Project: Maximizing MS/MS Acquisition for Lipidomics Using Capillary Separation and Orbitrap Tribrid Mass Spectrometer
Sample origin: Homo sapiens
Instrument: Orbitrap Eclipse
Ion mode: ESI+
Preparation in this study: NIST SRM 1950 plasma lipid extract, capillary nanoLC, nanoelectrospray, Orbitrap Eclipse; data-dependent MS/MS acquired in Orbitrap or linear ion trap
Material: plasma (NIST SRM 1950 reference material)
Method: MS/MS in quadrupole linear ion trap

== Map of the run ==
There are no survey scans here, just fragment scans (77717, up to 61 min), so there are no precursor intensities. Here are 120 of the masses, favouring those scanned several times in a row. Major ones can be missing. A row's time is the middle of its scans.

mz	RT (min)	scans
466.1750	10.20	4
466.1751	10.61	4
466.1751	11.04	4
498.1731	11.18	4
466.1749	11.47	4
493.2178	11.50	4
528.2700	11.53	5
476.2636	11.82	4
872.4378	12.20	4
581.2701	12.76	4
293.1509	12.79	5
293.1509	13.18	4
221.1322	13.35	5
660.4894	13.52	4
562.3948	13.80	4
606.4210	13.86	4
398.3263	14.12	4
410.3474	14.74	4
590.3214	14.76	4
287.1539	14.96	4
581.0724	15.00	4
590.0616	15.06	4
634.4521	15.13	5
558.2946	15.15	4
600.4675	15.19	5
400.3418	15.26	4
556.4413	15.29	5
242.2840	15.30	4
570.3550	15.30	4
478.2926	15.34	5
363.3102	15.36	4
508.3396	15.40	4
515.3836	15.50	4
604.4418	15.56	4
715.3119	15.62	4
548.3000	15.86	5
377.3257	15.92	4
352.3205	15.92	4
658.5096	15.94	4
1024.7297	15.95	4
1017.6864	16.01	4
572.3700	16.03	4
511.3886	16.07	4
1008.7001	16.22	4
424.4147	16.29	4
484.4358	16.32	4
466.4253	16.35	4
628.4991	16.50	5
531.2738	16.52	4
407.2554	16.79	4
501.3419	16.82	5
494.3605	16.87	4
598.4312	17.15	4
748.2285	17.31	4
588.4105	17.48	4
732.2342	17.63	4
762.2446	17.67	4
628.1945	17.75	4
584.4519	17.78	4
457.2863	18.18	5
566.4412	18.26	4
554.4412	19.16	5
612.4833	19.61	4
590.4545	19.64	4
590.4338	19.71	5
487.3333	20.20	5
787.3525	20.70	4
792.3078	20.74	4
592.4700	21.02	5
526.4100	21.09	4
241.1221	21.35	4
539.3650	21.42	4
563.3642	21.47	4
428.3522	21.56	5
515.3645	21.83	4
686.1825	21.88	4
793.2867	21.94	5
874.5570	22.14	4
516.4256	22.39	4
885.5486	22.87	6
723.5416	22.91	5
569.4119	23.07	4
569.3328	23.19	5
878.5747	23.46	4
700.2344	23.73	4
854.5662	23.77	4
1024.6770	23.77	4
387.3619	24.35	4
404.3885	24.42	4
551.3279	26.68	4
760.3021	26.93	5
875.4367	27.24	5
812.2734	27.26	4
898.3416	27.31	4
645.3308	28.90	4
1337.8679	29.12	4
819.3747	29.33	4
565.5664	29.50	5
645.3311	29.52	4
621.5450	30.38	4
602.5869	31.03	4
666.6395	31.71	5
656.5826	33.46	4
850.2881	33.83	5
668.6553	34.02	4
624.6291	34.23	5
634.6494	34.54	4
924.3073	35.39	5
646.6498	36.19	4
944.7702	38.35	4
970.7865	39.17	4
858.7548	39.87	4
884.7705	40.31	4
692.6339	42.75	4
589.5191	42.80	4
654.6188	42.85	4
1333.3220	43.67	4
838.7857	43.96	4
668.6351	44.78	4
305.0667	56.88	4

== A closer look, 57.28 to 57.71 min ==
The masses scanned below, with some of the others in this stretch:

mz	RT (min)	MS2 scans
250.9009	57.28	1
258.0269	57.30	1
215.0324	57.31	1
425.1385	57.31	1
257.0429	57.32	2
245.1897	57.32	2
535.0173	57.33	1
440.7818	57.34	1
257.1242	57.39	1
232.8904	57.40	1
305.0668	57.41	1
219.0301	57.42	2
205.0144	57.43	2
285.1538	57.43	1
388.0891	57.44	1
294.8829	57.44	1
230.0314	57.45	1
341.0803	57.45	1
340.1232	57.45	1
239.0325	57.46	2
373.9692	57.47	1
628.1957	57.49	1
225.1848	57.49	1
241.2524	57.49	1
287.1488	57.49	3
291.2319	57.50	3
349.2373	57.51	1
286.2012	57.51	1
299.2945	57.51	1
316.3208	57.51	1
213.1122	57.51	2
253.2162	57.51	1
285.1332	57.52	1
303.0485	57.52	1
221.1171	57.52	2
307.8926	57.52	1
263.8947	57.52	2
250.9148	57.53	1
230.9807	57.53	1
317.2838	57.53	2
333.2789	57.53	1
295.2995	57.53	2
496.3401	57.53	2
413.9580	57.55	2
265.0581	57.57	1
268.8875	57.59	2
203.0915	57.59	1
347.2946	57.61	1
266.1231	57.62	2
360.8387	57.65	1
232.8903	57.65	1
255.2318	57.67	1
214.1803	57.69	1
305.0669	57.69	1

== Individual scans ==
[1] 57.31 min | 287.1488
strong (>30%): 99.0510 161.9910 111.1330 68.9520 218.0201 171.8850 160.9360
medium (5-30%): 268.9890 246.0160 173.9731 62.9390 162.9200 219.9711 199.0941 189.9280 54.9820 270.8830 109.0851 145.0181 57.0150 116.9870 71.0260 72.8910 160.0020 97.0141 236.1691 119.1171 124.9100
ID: No confident formula. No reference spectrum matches.

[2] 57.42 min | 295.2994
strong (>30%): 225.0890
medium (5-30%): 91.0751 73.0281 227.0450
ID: No confident formula. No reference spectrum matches.

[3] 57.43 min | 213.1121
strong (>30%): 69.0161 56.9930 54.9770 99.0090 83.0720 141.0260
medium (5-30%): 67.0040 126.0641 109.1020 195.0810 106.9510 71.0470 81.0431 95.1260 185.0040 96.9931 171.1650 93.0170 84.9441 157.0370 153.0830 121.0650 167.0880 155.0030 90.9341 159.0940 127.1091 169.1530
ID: No confident formula. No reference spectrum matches.

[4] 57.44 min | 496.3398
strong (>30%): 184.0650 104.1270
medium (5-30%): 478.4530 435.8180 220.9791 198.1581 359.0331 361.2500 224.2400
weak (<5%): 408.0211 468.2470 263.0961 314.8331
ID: Tentative composition C24H51NO7P+. Confidence 0.85.
Peak formulas, by exact mass:
361.2500 = C19H38O4P+

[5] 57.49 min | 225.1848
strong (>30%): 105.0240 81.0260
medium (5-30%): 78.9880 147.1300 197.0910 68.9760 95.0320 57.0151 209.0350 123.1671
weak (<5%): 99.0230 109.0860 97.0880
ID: Composition C14H25O2+; not identified further. This scan alone may not settle the call.

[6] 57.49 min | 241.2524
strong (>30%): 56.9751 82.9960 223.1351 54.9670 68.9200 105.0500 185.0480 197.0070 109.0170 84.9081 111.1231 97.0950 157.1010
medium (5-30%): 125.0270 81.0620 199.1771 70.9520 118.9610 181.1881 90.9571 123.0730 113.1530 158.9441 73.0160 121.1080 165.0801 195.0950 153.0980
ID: No confident formula. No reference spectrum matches.

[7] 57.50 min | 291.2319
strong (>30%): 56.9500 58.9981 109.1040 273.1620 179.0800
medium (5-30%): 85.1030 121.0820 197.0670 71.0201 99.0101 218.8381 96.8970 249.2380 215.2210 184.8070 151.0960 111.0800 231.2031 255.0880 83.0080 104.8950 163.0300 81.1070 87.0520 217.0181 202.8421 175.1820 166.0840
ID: Tentative composition C19H31O2+. Much of the strong signal is not assigned to this ion.

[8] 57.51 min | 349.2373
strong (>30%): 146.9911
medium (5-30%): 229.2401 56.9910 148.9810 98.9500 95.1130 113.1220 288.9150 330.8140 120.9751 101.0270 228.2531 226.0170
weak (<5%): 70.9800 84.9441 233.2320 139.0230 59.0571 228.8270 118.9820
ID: Tentative composition C21H33O4+. This scan alone may not settle the call. Much of the strong signal is not assigned to this ion.

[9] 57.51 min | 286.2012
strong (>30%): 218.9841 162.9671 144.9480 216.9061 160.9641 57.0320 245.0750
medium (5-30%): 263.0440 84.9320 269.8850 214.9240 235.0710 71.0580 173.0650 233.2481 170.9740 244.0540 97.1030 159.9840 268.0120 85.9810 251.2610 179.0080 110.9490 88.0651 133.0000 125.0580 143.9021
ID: Tentative composition C15H28NO4+. Much of the strong signal is not assigned to this ion.

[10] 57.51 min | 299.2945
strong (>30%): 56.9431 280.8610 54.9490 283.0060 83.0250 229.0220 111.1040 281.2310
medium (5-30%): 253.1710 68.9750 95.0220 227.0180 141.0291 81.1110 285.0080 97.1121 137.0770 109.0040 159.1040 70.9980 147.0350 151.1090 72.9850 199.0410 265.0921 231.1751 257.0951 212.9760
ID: Tentative composition C19H39O2+.

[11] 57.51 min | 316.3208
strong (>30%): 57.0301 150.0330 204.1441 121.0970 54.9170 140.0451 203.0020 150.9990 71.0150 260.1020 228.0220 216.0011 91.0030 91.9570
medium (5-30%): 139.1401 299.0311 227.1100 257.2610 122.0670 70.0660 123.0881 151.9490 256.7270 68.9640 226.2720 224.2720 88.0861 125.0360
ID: Tentative composition C19H42NO2+. Much of the strong signal is not assigned to this ion.

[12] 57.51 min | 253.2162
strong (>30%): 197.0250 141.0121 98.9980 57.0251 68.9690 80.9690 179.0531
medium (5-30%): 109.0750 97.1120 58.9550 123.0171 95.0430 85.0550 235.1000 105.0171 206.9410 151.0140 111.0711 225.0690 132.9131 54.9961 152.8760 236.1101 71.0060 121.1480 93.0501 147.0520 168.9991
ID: No confident formula. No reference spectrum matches.

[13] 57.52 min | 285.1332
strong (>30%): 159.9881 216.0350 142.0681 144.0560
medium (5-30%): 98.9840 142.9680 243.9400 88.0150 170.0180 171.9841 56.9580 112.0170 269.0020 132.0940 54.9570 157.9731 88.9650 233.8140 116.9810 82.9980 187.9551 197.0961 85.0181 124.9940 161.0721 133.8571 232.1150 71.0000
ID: Tentative composition C14H21O6+. Another ion of the same compound would help confirm this. Much of the strong signal is not assigned to this ion.

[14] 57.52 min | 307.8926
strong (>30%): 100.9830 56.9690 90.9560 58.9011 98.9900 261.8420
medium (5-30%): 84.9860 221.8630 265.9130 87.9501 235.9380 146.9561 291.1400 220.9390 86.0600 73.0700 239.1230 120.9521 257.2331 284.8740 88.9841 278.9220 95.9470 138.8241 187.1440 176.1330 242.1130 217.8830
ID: Likely inorganic or metal-containing ion. Confidence 0.65.

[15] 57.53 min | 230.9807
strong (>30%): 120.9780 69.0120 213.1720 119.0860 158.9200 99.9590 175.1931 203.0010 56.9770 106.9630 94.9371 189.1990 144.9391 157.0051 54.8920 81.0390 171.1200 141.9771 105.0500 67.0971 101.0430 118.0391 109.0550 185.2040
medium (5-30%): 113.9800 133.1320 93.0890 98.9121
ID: No confident formula. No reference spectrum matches.

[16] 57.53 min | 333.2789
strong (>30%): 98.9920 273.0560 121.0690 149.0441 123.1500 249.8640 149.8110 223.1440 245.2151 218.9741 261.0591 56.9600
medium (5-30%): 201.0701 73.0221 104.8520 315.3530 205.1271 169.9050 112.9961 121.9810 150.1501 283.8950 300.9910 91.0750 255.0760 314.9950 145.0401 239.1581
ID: Tentative composition C22H37O2+. Much of the strong signal is not assigned to this ion.

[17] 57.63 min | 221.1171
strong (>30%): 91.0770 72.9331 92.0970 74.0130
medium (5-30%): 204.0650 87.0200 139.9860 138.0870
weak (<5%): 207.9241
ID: Tentative composition C13H17O3+. Another ion of the same compound would help confirm this. Much of the strong signal is not assigned to this ion.

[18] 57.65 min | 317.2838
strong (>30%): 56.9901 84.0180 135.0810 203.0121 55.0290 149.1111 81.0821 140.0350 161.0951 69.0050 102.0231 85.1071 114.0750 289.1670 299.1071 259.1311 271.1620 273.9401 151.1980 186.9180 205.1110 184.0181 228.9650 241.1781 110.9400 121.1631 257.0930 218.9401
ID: No confident formula. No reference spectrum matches.

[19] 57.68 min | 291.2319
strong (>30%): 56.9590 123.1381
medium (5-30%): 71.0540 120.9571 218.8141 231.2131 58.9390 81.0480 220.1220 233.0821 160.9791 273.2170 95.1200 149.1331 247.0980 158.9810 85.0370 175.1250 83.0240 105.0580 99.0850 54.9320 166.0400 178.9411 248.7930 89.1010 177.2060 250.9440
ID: Tentative composition C19H31O2+. Much of the strong signal is not assigned to this ion.

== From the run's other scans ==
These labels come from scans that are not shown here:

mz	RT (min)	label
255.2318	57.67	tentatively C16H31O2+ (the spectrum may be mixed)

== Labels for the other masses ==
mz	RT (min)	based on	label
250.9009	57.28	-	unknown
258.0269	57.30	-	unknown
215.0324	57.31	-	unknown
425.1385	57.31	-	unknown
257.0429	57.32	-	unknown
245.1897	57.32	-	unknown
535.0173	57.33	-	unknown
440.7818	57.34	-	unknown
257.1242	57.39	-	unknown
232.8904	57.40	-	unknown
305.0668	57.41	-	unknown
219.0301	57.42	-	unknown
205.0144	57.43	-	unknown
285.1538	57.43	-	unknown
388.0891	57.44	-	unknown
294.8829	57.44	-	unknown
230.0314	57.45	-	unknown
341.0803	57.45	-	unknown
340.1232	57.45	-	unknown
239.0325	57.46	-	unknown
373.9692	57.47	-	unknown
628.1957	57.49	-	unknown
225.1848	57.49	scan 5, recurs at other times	probably C14H25O2+ (perhaps background, or a peak's tail)
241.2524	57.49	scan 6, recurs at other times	unknown (perhaps background, or a peak's tail)
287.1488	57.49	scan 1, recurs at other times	unknown (perhaps background, or a peak's tail)
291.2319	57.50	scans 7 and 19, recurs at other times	tentatively C19H31O2+ (the spectrum may be mixed) (perhaps background, or a peak's tail)
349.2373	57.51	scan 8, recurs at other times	tentatively C21H33O4+ (the spectrum may be mixed) (perhaps background, or a peak's tail)
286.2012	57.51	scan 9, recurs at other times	tentatively C15H28NO4+ (the spectrum may be mixed) (perhaps background, or a peak's tail)
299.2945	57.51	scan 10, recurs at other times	tentatively C19H39O2+ (perhaps background, or a peak's tail)
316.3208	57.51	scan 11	tentatively C19H42NO2+ (the spectrum may be mixed)
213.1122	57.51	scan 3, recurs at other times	unknown (perhaps background, or a peak's tail)
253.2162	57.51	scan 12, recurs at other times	unknown (perhaps background, or a peak's tail)
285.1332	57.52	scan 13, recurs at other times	tentatively C14H21O6+ (the spectrum may be mixed) (perhaps background, or a peak's tail)
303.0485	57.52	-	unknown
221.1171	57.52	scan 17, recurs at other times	tentatively C13H17O3+ (the spectrum may be mixed) (perhaps background, or a peak's tail)
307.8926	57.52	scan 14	probably an inorganic or metal-containing ion
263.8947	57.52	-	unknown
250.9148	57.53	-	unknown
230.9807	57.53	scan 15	unknown
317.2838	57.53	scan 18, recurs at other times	unknown (perhaps background, or a peak's tail)
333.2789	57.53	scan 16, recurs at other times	tentatively C22H37O2+ (the spectrum may be mixed) (perhaps background, or a peak's tail)
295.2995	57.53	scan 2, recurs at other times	unknown (perhaps background, or a peak's tail)
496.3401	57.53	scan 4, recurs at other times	tentatively C24H51NO7P+ (perhaps background, or a peak's tail)
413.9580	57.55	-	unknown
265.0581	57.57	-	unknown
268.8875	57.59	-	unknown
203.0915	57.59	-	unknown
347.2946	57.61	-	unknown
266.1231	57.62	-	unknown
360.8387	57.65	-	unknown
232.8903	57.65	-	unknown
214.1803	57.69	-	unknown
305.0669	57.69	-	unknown